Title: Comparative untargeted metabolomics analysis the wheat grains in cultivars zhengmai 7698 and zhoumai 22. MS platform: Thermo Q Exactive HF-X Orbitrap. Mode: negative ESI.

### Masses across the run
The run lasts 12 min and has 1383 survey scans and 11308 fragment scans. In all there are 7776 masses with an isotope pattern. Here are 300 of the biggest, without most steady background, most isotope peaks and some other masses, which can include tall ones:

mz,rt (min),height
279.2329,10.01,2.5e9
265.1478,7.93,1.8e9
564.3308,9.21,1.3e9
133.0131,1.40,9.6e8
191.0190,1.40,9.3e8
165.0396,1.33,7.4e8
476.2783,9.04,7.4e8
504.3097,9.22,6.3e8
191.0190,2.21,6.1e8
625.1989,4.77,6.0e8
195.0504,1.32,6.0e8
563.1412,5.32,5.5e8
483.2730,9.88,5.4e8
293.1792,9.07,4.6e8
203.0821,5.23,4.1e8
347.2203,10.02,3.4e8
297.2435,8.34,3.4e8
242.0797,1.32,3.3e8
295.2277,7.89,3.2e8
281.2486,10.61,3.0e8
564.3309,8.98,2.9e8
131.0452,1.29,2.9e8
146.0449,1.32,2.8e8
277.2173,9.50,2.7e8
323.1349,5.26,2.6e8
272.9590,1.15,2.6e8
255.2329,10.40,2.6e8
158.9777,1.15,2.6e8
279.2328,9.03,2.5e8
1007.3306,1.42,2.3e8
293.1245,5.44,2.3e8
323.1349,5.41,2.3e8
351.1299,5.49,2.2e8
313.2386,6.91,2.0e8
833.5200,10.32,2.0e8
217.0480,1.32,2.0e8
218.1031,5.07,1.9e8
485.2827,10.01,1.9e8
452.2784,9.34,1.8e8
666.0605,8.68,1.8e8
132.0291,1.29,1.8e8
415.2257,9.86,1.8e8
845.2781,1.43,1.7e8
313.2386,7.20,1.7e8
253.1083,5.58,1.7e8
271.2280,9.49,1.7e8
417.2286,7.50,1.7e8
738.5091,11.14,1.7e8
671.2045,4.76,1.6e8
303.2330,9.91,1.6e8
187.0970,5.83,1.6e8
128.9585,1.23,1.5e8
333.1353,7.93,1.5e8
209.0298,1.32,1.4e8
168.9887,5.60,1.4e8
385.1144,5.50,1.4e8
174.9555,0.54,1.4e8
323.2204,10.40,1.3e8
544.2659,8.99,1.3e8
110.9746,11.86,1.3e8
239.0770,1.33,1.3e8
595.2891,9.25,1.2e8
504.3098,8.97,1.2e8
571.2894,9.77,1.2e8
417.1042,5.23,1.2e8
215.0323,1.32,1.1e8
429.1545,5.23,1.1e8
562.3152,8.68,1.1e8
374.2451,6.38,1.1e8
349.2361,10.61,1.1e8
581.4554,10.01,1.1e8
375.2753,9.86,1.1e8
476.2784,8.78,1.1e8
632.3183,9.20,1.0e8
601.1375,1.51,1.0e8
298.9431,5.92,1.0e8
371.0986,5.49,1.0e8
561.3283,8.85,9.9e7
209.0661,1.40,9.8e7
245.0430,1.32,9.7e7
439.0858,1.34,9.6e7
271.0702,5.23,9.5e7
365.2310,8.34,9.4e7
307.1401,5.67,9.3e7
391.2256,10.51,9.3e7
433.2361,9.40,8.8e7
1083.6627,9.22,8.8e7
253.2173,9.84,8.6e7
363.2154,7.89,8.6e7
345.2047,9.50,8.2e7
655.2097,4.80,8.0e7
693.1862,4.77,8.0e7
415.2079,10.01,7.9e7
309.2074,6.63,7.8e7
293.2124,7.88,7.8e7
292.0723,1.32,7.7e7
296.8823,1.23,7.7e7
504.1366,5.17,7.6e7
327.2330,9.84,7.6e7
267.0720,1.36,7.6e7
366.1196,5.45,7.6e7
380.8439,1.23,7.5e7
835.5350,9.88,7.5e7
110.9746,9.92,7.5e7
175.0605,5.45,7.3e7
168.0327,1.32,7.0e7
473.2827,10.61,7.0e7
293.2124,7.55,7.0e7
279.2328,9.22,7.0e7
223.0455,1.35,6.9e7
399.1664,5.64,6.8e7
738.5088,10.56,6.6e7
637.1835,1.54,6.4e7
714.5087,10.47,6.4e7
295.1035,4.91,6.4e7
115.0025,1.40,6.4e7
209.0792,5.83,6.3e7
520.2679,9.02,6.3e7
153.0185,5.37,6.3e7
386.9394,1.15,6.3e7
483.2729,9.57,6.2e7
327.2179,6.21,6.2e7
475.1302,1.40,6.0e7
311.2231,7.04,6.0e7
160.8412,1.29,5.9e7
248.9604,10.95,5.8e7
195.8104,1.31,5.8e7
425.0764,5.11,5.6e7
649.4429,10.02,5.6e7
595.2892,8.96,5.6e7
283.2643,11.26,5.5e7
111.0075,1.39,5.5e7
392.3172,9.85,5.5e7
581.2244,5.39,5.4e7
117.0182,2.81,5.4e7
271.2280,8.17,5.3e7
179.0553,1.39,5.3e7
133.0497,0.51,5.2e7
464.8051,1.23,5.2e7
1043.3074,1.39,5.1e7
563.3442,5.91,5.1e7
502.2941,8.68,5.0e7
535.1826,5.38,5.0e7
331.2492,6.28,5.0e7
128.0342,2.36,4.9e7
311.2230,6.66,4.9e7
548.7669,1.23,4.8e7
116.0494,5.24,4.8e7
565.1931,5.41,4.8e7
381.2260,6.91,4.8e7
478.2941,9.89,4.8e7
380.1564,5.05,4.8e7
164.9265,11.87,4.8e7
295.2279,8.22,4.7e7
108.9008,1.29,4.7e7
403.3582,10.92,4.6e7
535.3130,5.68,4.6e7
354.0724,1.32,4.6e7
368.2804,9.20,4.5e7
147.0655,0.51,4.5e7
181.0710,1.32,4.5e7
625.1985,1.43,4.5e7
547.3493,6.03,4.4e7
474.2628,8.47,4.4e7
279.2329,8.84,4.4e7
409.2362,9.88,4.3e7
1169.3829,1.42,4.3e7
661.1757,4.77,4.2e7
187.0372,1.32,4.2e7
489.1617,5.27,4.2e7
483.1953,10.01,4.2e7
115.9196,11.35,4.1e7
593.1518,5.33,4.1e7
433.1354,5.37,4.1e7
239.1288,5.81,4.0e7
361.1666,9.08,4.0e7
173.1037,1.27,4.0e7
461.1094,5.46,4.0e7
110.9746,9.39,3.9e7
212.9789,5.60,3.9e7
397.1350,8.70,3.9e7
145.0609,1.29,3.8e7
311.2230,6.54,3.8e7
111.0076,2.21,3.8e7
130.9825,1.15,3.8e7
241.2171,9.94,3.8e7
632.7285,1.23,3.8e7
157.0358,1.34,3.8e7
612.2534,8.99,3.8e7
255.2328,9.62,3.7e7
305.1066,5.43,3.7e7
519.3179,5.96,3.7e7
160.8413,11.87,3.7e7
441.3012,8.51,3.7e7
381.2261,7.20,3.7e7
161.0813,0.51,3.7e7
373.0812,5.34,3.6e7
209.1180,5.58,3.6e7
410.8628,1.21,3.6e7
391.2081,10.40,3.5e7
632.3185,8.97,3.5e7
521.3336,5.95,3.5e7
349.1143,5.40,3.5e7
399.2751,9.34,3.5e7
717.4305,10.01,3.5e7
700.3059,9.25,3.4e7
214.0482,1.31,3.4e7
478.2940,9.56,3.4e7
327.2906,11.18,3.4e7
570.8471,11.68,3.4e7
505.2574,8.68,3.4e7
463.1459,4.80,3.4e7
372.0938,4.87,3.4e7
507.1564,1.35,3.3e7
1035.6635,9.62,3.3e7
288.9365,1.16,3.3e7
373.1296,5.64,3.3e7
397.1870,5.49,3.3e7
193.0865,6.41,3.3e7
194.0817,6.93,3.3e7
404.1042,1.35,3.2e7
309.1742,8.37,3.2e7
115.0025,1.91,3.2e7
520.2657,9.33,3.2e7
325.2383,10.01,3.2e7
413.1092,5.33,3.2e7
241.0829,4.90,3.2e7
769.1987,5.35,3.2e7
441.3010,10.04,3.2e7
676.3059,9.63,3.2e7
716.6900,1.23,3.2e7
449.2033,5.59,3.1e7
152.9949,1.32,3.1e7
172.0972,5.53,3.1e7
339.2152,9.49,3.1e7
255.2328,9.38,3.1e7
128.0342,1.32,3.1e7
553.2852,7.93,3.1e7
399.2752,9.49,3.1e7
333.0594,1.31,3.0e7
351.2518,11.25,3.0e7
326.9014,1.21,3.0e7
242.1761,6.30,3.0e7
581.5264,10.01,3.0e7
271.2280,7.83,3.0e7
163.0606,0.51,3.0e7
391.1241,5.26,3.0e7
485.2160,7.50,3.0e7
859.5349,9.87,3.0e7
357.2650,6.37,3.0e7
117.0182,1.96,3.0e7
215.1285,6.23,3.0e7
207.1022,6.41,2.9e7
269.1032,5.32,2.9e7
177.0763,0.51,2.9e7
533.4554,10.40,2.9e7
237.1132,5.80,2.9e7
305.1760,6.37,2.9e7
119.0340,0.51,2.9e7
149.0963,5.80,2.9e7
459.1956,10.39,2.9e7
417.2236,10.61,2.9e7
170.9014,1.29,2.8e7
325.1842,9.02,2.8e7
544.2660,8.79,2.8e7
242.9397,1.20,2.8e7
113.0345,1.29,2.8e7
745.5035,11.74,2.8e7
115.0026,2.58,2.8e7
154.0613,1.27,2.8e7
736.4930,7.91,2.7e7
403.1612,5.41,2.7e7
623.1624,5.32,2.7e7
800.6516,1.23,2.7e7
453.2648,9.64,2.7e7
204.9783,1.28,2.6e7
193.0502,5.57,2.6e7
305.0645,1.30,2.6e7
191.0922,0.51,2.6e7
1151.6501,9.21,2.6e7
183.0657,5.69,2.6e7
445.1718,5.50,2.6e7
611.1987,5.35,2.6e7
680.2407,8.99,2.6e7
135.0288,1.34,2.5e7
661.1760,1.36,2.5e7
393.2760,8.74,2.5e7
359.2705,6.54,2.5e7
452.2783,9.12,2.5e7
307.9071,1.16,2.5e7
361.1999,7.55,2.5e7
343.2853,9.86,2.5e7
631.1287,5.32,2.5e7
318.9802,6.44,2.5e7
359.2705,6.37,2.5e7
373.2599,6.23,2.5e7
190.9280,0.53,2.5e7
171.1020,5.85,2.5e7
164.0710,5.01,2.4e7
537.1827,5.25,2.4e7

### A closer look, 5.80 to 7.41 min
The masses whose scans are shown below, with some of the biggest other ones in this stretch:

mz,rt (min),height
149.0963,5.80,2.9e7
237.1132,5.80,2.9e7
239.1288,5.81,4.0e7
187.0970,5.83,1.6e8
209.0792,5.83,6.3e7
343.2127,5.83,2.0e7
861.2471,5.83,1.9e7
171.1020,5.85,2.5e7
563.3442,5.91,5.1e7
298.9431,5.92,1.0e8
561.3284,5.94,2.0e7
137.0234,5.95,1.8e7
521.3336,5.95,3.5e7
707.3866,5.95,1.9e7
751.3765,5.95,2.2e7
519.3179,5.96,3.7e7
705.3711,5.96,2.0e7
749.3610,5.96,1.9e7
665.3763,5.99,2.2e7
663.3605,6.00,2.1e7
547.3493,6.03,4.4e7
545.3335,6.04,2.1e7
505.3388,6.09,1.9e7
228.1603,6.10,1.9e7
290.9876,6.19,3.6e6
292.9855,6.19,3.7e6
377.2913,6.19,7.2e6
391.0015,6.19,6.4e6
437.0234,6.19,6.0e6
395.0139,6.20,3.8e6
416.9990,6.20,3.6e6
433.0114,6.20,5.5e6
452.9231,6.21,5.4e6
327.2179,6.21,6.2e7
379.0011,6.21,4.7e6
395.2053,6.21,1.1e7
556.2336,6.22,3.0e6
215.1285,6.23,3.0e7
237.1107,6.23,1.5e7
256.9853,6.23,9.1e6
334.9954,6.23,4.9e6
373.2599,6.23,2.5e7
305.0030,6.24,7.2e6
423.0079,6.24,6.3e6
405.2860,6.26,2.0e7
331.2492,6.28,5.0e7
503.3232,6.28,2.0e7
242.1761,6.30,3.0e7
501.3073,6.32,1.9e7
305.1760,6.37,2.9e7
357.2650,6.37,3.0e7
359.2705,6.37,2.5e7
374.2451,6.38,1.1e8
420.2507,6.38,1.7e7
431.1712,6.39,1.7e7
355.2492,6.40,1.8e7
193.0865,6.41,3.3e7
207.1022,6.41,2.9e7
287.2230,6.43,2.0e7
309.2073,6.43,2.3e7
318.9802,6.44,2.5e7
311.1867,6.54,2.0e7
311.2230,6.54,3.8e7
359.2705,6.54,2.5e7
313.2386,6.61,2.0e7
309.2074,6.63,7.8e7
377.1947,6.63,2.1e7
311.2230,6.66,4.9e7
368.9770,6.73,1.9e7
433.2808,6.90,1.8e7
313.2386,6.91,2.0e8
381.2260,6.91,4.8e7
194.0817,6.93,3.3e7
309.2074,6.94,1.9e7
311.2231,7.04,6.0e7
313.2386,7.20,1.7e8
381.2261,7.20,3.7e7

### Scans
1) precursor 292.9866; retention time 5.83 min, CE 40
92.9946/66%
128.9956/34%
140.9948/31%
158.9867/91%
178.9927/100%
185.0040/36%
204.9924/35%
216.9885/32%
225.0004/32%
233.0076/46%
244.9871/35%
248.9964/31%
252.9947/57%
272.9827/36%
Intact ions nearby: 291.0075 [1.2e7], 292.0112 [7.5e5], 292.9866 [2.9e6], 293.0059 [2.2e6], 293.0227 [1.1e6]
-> Not annotated. The spectrum may be mixed.

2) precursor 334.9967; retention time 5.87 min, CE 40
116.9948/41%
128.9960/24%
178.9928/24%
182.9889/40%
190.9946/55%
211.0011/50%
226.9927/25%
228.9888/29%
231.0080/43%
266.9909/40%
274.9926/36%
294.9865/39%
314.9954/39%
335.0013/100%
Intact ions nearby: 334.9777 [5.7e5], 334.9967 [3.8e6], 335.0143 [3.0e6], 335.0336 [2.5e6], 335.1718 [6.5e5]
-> Unassigned. The spectrum may be mixed.

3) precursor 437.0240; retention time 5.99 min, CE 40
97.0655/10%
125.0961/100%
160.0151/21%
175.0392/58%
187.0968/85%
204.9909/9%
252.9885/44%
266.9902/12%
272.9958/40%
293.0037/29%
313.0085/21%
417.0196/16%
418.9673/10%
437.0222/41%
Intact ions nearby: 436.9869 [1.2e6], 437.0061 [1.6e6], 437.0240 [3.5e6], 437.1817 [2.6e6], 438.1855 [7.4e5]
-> Unassigned. The spectrum may be mixed.

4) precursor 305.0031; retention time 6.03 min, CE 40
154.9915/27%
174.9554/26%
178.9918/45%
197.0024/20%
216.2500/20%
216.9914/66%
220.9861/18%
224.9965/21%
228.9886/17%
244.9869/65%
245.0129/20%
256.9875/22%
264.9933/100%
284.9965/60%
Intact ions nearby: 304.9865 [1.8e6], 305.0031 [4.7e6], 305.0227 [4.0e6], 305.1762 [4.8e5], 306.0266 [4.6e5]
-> Likely metal adduct ion. The spectrum may be mixed.

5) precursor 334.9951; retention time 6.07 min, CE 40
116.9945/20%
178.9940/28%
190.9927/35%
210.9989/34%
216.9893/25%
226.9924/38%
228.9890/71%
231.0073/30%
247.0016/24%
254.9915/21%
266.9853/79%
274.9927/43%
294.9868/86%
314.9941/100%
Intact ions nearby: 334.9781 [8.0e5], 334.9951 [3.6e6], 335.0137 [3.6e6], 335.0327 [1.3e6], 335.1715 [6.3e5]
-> Not annotated. The spectrum may be mixed.

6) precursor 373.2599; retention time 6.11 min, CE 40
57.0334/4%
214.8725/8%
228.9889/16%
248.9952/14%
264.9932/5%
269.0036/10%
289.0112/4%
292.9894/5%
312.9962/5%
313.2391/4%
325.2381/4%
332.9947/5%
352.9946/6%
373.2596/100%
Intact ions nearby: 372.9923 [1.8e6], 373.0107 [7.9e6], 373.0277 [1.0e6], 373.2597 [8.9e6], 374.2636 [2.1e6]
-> Unassigned. The spectrum may be mixed.

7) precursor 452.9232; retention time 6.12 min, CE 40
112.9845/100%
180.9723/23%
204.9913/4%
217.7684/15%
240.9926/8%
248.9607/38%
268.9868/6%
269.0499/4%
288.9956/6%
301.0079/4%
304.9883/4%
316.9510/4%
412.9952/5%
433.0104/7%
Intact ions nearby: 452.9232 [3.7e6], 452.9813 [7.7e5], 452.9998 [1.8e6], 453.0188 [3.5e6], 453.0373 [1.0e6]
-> Likely salt cluster ion: C7H7O14Na6-. A better scan would help confirm this. The spectrum may be mixed.

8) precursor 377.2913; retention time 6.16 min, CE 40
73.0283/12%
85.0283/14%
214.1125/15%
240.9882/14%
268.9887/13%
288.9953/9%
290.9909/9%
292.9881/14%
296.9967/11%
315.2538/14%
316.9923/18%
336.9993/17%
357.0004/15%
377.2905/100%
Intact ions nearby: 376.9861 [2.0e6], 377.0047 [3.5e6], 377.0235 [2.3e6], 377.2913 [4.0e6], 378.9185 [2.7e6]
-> No confident match or formula. The spectrum may be mixed.

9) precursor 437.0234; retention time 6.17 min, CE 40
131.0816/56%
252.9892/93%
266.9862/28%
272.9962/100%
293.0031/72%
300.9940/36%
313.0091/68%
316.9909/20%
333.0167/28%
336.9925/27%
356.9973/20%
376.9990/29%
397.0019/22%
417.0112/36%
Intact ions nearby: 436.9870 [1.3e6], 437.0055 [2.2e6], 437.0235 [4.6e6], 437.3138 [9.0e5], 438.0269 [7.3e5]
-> No confident match or formula. The spectrum may be mixed.

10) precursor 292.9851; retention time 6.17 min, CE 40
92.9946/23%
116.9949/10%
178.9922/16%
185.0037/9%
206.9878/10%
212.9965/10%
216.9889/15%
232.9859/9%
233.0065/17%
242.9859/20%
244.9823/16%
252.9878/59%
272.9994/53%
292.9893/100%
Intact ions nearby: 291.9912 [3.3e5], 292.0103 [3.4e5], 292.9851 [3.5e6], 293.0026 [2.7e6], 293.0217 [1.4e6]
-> No confident match or formula. The spectrum may be mixed.

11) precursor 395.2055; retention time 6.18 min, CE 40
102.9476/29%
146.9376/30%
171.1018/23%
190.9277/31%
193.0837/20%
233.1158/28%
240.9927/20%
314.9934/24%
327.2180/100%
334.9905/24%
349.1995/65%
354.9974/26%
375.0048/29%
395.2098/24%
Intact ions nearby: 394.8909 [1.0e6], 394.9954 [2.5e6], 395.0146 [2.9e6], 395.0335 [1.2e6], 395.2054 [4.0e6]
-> Composition C19H32NaO7-; not identified further. Another ion of the same compound would help confirm this. The spectrum may be mixed.

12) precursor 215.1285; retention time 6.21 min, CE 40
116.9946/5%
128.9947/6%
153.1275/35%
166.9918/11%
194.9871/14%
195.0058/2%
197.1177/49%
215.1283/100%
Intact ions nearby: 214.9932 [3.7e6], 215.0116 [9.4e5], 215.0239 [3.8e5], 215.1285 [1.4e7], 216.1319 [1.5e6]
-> C11H19O4-; most likely C11H20O4 as [M-H]-. No structure assigned. Likely class: Fatty Acyls.
Assigned peaks: 153.1275: C10H17O- (loss of CH2O3); 197.1177: C11H17O3- (loss of H2O); 215.1283: precursor
Structure candidates for C11H20O4 [M-H]-, most likely first: Undecanedioic acid, O=C(O)CCCCCCCCCC(=O)O: 0.29; something else: 0.71

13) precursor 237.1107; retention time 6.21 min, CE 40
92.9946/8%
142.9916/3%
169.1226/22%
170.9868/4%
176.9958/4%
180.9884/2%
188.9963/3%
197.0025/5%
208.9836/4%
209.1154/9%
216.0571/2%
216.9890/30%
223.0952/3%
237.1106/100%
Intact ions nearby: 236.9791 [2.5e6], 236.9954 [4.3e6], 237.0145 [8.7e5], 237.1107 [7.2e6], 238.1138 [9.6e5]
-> Appears at about the same time as scan 12, and together they fit one molecule, C11H20O4, as [M-H]- there and [M+Na-2H]- here. So this ion is probably C11H18NaO4-.

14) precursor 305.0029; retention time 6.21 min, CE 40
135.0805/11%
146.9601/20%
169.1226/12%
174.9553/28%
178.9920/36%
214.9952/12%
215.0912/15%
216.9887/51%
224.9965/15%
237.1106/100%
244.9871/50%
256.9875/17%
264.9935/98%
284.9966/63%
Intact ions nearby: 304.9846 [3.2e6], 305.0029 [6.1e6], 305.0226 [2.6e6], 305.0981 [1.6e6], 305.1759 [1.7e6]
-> No annotation. The spectrum may be mixed.

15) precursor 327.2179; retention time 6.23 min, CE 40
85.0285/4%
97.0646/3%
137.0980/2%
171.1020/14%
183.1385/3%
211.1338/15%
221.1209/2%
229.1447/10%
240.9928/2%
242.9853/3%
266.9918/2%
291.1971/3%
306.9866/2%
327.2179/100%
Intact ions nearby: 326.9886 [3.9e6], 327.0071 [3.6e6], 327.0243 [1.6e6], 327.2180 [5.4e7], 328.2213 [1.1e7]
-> No confident match or formula.

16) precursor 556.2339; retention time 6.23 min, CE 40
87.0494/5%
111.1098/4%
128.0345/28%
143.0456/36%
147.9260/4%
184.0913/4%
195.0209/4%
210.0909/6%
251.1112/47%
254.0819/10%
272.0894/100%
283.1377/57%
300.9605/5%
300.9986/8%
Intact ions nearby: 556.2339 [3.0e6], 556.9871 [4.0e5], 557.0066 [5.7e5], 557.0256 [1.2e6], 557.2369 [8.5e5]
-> Composition C25H38N3O9S-; not identified further. Likely class: Carboxylic acids and derivatives.
Assigned peaks: 128.0345: C5H6NO3-; 143.0456: C5H7N2O3-; 251.1112: C10H19O7-; 272.0894: C12H16O7-•; 283.1377: C11H23O8-

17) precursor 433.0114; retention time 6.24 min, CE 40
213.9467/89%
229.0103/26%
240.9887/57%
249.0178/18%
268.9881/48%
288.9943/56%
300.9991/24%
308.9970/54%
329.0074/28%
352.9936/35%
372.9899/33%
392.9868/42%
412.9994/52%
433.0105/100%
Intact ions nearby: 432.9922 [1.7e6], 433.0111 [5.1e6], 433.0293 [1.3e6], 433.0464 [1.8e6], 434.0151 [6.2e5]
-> Likely metal adduct ion. The spectrum may be mixed.

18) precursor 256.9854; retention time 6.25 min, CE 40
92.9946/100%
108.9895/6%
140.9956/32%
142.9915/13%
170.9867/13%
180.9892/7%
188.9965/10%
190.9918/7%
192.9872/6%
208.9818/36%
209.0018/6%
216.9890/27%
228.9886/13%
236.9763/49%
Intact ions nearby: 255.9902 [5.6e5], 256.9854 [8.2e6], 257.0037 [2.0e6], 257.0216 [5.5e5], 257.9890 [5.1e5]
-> Neutral losses: CO to 228.9886, CH4S to 208.9818.

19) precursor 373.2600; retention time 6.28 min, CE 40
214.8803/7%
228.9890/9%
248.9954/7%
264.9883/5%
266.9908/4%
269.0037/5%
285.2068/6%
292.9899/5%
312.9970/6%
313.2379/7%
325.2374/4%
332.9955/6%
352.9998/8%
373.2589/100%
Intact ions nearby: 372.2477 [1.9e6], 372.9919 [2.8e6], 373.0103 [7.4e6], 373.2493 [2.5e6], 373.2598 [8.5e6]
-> Best ion formula, uncertain: C20H37O6-. A better scan would help confirm this. The spectrum may be mixed.

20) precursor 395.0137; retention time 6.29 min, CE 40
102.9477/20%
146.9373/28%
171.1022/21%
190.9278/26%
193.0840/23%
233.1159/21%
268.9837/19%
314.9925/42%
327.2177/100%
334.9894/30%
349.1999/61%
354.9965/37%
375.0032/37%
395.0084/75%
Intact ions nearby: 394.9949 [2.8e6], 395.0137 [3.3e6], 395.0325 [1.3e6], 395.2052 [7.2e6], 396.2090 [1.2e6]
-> Unknown. The spectrum may be mixed.

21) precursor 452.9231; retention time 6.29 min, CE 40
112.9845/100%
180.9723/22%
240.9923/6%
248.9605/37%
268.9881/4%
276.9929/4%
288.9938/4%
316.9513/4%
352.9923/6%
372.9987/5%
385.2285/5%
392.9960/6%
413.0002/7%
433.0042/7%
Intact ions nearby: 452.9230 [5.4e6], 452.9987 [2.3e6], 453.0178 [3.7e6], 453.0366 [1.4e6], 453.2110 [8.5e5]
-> Likely salt cluster ion: C7H7O14Na6-. A better scan would help confirm this. The spectrum may be mixed.

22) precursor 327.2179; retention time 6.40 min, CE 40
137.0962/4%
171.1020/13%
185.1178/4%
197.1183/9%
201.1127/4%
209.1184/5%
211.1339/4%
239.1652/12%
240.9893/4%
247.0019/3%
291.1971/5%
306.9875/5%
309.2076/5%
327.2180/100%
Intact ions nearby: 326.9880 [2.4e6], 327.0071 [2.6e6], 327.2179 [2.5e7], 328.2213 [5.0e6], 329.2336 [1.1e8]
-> Not annotated.

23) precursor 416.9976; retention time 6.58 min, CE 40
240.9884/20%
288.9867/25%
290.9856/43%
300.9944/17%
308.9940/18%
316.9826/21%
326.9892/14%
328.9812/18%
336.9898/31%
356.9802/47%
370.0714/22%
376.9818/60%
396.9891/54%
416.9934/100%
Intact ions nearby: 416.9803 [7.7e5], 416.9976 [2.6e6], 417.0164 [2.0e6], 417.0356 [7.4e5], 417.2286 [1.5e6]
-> Best ion formula, uncertain: C14H8F7N2OS2-. Another ion of the same compound would help confirm this. The spectrum may be mixed.

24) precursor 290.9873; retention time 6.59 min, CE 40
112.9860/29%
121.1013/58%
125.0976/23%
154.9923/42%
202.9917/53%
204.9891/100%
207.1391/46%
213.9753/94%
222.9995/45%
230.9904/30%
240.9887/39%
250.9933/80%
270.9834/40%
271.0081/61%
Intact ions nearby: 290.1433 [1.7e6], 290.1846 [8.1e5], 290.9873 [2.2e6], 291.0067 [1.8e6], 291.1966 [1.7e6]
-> Not annotated. The spectrum may be mixed.

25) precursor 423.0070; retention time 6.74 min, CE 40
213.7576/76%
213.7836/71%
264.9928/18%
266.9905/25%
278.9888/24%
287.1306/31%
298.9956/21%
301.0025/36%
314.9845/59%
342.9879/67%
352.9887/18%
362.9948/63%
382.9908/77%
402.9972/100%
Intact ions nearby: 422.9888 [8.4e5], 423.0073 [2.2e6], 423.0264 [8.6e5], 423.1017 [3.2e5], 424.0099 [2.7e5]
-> Neutral losses: HF to 402.9972. The spectrum may be mixed.

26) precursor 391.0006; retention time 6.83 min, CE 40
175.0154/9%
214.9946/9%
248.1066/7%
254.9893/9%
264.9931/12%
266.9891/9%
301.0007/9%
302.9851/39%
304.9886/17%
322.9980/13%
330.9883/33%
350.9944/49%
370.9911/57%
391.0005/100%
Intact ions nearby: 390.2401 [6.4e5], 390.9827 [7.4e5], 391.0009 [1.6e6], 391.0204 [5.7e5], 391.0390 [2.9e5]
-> Likely metal adduct ion.

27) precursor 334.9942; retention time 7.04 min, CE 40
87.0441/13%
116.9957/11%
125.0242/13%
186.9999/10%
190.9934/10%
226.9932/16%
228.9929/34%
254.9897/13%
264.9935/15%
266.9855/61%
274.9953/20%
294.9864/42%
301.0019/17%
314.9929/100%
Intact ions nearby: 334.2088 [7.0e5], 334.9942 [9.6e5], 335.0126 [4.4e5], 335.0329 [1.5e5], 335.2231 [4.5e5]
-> Unassigned. The spectrum may be mixed.

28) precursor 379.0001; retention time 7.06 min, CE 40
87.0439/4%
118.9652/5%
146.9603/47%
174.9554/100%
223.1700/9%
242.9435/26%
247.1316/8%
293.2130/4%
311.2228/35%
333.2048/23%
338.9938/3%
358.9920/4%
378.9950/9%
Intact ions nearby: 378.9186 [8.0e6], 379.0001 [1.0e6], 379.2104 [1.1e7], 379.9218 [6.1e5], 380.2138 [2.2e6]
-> Likely inorganic or metal-containing ion. The spectrum may be mixed.

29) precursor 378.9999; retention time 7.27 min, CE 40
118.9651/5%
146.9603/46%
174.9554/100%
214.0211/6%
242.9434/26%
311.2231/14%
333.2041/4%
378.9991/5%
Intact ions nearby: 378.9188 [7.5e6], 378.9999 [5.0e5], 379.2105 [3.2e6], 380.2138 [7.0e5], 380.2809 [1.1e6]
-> Likely inorganic or metal-containing ion. The spectrum may be mixed.

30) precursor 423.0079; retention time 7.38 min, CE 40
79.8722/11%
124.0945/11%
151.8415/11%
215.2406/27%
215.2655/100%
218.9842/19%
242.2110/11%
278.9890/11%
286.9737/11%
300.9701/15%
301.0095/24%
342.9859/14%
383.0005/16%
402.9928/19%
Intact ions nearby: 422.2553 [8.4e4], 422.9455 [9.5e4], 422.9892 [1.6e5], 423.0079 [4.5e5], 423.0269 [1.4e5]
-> Likely inorganic or metal-containing ion. A better scan would help confirm this. The spectrum may be mixed.

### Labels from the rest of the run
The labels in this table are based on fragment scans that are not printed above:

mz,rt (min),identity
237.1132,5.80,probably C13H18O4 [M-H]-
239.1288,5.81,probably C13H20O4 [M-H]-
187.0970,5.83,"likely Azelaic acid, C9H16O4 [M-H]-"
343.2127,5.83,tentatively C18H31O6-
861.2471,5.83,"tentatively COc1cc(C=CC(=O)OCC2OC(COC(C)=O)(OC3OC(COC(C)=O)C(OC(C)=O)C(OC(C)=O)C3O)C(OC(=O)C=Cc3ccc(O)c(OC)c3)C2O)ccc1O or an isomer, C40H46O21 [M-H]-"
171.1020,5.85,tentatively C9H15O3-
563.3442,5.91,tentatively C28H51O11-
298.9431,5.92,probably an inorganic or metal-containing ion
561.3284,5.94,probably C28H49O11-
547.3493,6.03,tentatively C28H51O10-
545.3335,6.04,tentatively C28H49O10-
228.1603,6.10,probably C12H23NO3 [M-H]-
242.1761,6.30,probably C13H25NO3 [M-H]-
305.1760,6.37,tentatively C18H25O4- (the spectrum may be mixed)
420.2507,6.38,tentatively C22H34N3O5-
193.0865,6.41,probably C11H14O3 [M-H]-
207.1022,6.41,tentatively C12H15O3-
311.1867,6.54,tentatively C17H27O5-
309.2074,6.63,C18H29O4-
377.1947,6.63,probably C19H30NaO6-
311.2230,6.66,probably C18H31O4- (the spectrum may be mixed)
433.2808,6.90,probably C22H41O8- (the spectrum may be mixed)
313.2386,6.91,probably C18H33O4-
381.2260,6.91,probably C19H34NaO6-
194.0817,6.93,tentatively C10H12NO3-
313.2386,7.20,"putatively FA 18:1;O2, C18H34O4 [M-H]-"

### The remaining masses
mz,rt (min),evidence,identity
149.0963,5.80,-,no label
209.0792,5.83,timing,probably [M+Na-2H]- of the molecule that gives 187.0970 (likely Azelaic acid)
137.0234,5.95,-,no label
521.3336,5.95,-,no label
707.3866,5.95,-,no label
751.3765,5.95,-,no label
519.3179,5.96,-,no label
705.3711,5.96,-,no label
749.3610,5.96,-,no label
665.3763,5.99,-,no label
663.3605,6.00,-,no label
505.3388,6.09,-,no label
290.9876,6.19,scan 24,no label
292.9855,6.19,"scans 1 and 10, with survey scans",probably an isotope peak of 290.9876
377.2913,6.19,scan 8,no label
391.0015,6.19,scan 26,probably a metal adduct ion
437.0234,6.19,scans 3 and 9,no label
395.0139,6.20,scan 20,no label
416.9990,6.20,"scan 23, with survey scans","probably an isotope peak of 415.0017, and not the ion that its scan alone suggests"
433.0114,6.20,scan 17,probably a metal adduct ion
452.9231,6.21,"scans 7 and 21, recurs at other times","probably a salt cluster ion (perhaps background, or a peak's tail)"
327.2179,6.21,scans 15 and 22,no label
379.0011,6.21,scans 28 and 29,probably an inorganic or metal-containing ion
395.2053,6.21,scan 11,probably C19H32NaO7- (the spectrum may be mixed)
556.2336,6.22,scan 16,C25H38N3O9S-
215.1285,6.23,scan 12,probably C11H20O4 [M-H]-
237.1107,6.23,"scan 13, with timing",probably [M+Na-2H]- of the molecule that gives 215.1285 (C11H20O4)
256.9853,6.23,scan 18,no label
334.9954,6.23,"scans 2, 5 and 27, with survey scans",probably an isotope peak of 332.9982
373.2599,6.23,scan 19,tentatively C20H37O6- (the spectrum may be mixed)
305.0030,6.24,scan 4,probably a metal adduct ion
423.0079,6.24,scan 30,probably an inorganic or metal-containing ion
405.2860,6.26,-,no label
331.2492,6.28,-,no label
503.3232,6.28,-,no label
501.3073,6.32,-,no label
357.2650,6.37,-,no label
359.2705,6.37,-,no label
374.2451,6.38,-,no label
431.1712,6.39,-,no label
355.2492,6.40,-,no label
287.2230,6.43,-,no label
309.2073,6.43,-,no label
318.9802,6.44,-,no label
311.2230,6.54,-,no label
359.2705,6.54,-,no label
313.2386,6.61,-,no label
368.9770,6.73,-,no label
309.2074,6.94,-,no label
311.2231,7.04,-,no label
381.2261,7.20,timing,probably [M-H+HCOONa]- of the molecule that gives 313.2386 (putatively FA 18:1;O2)

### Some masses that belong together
- At 5.83 min, 2 masses probably come from one molecule, likely Azelaic acid (C9H16O4): 187.0970 [M-H]- and 209.0792 [M+Na-2H]-.
- At 6.23 min, 2 masses probably come from one molecule, C11H20O4: 215.1285 [M-H]- and 237.1107 [M+Na-2H]-.
- At 7.20 min, 2 masses probably come from one molecule, putatively FA 18:1;O2 (C18H34O4): 313.2386 [M-H]- and 381.2261 [M-H+HCOONa]-.